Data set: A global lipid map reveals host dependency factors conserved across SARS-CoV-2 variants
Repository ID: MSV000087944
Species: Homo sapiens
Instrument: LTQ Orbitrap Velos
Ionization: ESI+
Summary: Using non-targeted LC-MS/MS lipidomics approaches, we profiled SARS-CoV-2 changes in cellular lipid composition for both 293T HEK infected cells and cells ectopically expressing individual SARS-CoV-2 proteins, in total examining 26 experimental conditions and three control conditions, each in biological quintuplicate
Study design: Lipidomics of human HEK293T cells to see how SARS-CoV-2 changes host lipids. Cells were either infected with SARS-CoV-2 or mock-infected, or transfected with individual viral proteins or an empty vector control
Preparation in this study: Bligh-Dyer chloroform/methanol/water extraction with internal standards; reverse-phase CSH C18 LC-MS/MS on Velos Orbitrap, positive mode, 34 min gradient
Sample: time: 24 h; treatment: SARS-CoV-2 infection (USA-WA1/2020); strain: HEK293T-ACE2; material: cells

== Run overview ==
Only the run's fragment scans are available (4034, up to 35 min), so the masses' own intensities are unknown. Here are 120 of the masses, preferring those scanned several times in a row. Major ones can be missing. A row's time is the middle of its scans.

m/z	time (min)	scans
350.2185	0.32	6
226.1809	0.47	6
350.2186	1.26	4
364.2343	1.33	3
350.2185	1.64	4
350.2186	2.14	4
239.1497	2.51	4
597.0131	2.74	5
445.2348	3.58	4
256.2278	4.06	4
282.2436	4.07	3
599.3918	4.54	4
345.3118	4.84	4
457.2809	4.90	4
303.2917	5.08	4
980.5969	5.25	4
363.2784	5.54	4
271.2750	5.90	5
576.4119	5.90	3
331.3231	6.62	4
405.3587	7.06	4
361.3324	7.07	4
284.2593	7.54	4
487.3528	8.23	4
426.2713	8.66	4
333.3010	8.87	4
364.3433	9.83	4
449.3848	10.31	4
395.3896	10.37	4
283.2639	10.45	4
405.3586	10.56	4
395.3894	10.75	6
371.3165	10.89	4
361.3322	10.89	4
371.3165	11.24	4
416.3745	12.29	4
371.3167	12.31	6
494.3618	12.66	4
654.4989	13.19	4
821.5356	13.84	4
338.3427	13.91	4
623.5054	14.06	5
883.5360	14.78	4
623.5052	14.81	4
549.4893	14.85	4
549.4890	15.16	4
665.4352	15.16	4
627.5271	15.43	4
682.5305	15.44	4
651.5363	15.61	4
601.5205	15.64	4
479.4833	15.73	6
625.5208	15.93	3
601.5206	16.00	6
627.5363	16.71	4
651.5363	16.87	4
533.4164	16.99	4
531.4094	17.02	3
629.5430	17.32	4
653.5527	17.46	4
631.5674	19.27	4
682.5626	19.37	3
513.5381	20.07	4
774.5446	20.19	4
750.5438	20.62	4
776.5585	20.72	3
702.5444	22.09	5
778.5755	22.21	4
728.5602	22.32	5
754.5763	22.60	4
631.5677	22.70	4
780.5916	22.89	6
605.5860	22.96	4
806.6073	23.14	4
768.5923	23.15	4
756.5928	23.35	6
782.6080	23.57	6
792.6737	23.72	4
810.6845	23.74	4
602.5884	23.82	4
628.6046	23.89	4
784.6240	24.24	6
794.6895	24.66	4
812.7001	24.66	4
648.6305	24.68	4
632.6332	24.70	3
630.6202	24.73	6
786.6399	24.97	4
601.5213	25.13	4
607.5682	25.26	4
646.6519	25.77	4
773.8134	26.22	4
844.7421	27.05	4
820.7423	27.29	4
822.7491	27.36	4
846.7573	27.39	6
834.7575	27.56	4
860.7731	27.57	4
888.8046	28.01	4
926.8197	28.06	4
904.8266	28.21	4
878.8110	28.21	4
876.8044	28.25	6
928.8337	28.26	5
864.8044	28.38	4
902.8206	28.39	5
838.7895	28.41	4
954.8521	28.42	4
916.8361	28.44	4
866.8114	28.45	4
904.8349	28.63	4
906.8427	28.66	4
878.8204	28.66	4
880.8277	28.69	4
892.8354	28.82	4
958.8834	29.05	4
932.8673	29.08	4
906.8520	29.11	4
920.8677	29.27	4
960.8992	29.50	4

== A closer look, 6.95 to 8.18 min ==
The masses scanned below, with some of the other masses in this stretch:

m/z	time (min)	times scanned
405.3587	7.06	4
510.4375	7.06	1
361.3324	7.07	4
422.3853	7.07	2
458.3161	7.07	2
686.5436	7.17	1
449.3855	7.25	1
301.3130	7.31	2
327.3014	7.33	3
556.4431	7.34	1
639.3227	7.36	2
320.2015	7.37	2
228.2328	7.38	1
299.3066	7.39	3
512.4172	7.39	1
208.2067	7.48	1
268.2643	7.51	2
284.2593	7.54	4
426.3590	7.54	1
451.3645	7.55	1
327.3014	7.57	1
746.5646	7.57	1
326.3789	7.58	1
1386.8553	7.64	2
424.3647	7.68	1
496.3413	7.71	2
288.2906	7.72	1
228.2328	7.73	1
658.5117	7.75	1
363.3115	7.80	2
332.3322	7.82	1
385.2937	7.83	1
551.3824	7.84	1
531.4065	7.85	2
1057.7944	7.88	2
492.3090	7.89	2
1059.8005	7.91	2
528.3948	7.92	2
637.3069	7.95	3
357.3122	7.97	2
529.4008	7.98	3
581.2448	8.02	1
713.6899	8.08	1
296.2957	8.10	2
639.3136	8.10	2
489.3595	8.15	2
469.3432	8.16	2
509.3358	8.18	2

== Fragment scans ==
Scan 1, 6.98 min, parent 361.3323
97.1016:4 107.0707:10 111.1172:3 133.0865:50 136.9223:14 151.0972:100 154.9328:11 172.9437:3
Tentatively 2-[2-(2-pentadecoxyethoxy)ethoxy]ethanol, CCCCCCCCCCCCCCCOCCOCCOCCO or a related isomer (C21H44O4, [M+H]+). Confidence 0.52. Likely class: Organooxygen compounds.
Candidates for C21H44O4 [M+H]+, with the chance of each: 2-[2-(2-pentadecoxyethoxy)ethoxy]ethanol, CCCCCCCCCCCCCCCOCCOCCOCCO, p=0.39; not listed, p=0.61

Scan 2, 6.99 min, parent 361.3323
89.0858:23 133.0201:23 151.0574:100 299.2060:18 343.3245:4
The ion is C21H45O4+. A better scan would help confirm this. Much of the strong signal is not assigned to this ion.

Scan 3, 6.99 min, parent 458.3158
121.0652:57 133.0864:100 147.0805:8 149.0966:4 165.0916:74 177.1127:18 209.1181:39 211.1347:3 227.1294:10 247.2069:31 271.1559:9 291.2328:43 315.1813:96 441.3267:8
By mass alone: 133.0864 C6H13O3+, 121.0652 C8H9O+.

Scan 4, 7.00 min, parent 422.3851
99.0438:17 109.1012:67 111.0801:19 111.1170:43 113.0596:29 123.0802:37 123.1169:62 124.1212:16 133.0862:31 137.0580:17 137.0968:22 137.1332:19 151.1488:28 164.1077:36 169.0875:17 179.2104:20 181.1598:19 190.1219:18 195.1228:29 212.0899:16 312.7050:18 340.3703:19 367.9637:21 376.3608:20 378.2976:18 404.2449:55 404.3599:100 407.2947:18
Likely formula C23H48O5 ([M+NH4]+, ion C23H52NO5+). A better scan would help confirm this. Confidence 0.78.
Candidates for C23H48O5 [M+NH4]+, with the chance of each: 2-[2-[2-(2-pentadecoxyethoxy)ethoxy]ethoxy]ethanol, CCCCCCCCCCCCCCCOCCOCCOCCOCCO, p=0.34; not listed, p=0.66

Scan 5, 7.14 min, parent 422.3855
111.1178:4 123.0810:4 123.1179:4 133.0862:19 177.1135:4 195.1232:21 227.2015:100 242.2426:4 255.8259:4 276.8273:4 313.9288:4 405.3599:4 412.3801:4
Likely formula C23H48O5 ([M+NH4]+, ion C23H52NO5+). Confidence 0.83.
Candidates for C23H48O5 [M+NH4]+, with the chance of each: 2-[2-[2-(2-pentadecoxyethoxy)ethoxy]ethoxy]ethanol, CCCCCCCCCCCCCCCOCCOCCOCCOCCO, p=0.48; CC(C)CCCC(C)CCCC(C)CCOCCOCCOCCOCCO, p=0.03; not listed, p=0.49

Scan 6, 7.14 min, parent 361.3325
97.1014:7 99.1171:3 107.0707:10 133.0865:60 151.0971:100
Tentatively 2-[2-(2-pentadecoxyethoxy)ethoxy]ethanol, CCCCCCCCCCCCCCCOCCOCCOCCO or a related isomer (C21H44O4, [M+H]+). Confidence 0.52.
Candidates for C21H44O4 [M+H]+, with the chance of each: 2-[2-(2-pentadecoxyethoxy)ethoxy]ethanol, CCCCCCCCCCCCCCCOCCOCCOCCO, p=0.40; not listed, p=0.60

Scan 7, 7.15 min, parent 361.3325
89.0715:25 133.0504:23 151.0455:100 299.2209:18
The ion is C21H45O4+. A better scan would help confirm this. Much of the strong signal is not assigned to this ion.

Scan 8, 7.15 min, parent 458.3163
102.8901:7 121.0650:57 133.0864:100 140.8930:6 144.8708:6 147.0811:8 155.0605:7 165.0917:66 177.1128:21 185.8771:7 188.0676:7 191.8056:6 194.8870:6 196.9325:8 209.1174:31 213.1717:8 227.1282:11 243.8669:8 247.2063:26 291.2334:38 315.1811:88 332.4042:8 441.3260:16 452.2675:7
By mass alone: 133.0864 C6H13O3+, 121.0650 C8H9O+.

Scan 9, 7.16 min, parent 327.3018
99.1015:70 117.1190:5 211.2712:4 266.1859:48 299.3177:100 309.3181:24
Best ion formula, uncertain: C19H39N2O2+. Much of the strong signal is not assigned to this ion.

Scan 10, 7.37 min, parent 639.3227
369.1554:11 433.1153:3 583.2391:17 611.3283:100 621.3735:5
[M+H]+ of C42H42N2O4; best candidate, uncertain: c1cc2cc(c1)OCCCCCCOc1ccc(cc1)-c1ccc3ccc4ccc(nc4c3n1)-c1ccc(cc1)OCCCCCCO2. Confidence 0.60.
Candidates for C42H42N2O4 [M+H]+, with the chance of each: c1cc2cc(c1)OCCCCCCOc1ccc(cc1)-c1ccc3ccc4ccc(nc4c3n1)-c1ccc(cc1)OCCCCCCO2, p=0.60; not listed, p=0.40

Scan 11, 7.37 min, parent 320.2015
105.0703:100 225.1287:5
Best ion formula, uncertain: C22H26NO+. Confidence 0.63.

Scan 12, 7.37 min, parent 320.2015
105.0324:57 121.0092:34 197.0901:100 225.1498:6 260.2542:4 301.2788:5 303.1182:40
The ion is C22H26NO+. A better scan would help confirm this. Much of the strong signal is not assigned to this ion.

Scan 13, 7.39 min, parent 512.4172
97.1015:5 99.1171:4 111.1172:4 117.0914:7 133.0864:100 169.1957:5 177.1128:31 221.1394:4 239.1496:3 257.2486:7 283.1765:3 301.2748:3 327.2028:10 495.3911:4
Likely formula C26H54O8 ([M+NH4]+, ion C26H58NO8+). Confidence 0.92.
Candidates for C26H54O8 [M+NH4]+, with the chance of each: Dodecylheptaglycol, CCCCCCCCCCCCOCCOCCOCCOCCOCCOCCOCCO, p=0.38; CCCCCCCCCCC(C)OCCOCCOCCOCCOCCOCCOCCO (in silico), p=0.04; CCCCCCCC(CCCC)OCCOCCOCCOCCOCCOCCOCCO, p=0.04; not listed, p=0.54

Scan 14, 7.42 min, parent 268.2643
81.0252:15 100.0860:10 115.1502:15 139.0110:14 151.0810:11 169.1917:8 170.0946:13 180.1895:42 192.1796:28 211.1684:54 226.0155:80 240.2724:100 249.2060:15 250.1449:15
Best ion formula, uncertain: C17H34NO+. A better scan would help confirm this. Much of the strong signal is not assigned to this ion.

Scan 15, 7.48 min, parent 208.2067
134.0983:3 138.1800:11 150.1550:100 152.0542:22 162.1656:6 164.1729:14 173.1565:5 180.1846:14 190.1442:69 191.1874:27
Best ion formula, uncertain: C14H26N+. Much of the strong signal is not assigned to this ion.

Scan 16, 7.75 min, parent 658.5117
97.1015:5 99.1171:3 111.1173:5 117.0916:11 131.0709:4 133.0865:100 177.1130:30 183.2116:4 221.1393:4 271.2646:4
Likely formula C33H68O11 ([M+NH4]+, ion C33H72NO11+). Confidence 0.96. Likely class: Organooxygen compounds.
Candidates for C33H68O11 [M+NH4]+, with the chance of each: CC(C)CCCCCCCCCCOCCOCCOCCOCCOCCOCCOCCOCCOCCOCCO, p=0.24; C13-Alcohol-10-ethoxylate, CCCCCCCCCCCCCOCCOCCOCCOCCOCCOCCOCCOCCOCCOCCO, p=0.20; not listed, p=0.56

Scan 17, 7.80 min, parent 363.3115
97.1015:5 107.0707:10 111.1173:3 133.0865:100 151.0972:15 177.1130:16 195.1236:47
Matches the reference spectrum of 3,6,9,12-Tetraoxatetracosan-1-ol. Formula C20H42O5, ion [M+H]+, structure CCCCCCCCCCCCOCCOCCOCCOCCO. The spectrum does not place double bonds or branches.

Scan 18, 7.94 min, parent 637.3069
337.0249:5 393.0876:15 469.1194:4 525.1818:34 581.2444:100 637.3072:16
Candidate ion formulas, none certain: C29H49O15+, score 0.60. If right, neutral C29H48O15, [M+H]+. Precursor loses C4H8 to 581.2444.

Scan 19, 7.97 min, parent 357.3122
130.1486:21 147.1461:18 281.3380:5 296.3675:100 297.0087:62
The ion is C20H41N2O3+. A better scan would help confirm this. Much of the strong signal is not assigned to this ion.

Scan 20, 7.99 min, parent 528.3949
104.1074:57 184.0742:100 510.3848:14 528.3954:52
Precursor loses H2O to 510.3848. By mass alone: 104.1074 C5H14NO+.

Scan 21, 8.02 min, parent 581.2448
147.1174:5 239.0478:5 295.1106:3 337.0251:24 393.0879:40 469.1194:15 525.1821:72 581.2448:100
Candidate ion formulas, none certain: C29H43O8P2+, score 0.15. Precursor loses C4H8 to 525.1821. By mass alone: 147.1174 C11H15+.

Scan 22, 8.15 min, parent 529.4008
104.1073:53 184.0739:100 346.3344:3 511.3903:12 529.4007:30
Candidate ion formulas, none certain: C32H53N2O4+, score 0.81; C25H58N2O7P+, score 0.17. If right, neutral C32H52N2O4, [M+H]+. Precursor loses H2O to 511.3903. By mass alone: 104.1073 C5H14NO+.

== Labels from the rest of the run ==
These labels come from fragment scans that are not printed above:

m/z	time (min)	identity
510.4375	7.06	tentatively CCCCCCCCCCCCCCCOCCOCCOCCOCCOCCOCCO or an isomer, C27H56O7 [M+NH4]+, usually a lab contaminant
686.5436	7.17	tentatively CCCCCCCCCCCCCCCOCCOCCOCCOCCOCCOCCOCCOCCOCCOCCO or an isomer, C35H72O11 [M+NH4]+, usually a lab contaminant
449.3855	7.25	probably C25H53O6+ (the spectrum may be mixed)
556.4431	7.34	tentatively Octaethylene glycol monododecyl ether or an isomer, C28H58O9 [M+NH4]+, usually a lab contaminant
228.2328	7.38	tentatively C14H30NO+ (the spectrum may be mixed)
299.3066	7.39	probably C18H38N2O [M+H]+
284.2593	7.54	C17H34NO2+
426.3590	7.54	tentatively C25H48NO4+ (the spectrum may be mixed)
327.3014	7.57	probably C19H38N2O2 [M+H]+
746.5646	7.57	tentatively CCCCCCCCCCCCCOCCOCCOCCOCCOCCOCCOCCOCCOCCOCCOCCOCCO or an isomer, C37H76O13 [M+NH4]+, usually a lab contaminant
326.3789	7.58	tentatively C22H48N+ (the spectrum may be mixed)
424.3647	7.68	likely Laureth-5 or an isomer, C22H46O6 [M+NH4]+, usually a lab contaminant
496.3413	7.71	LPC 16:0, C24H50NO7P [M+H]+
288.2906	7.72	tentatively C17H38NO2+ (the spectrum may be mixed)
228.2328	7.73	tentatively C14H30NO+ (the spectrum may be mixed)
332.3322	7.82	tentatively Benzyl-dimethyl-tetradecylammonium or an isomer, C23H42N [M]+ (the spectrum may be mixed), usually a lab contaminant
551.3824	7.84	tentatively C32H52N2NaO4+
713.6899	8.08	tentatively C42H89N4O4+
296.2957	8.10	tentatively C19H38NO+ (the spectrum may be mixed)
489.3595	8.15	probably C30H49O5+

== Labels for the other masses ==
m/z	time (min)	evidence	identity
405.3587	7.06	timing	probably [M+H]+ of the molecule that gives 422.3853 (C23H48O5), in a PEG-type series, so probably a contaminant
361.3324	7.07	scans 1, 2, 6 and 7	tentatively 2-[2-(2-pentadecoxyethoxy)ethoxy]ethanol or an isomer, C21H44O4 [M+H]+, usually a lab contaminant
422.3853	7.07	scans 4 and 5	probably C23H48O5 [M+NH4]+, in a PEG-type series, so probably a contaminant
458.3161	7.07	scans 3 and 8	unlabelled
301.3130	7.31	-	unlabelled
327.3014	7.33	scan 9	tentatively C19H39N2O2+ (the spectrum may be mixed)
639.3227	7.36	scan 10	tentatively c1cc2cc(c1)OCCCCCCOc1ccc(cc1)-c1ccc3ccc4ccc(nc4c3n1)-c1ccc(cc1)OCCCCCCO2, C42H42N2O4 [M+H]+
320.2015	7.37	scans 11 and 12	tentatively C22H26NO+
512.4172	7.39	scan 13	probably C26H54O8 [M+NH4]+
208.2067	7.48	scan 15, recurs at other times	tentatively C14H26N+ (the spectrum may be mixed) (perhaps background, or a peak's tail)
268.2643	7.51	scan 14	tentatively C17H34NO+ (the spectrum may be mixed)
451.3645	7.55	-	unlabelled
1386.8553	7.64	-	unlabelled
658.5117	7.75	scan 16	probably C33H68O11 [M+NH4]+
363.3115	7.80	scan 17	putatively 3,6,9,12-Tetraoxatetracosan-1-ol or an isomer, C20H42O5 [M+H]+, usually a lab contaminant
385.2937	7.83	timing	probably [M+Na]+ of the molecule that gives 363.3115 (putatively 3,6,9,12-Tetraoxatetracosan-1-ol or an isomer), usually a lab contaminant
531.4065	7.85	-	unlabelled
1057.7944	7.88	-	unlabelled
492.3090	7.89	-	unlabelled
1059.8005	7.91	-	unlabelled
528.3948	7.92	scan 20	unlabelled
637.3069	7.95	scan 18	unlabelled
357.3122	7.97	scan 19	probably C20H41N2O3+ (the spectrum may be mixed)
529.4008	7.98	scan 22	unlabelled
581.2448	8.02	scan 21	unlabelled
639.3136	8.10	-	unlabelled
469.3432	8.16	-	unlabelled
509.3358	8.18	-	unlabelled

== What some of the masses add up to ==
- At 7.07 min, 2 masses probably come from one molecule, C23H48O5, in a PEG-type series, so probably a contaminant: 422.3853 [M+NH4]+ and 405.3587 [M+H]+.
- At 7.80 min, 2 masses probably come from one molecule, putatively 3,6,9,12-Tetraoxatetracosan-1-ol or an isomer (C20H42O5), usually a lab contaminant: 363.3115 [M+H]+ and 385.2937 [M+Na]+.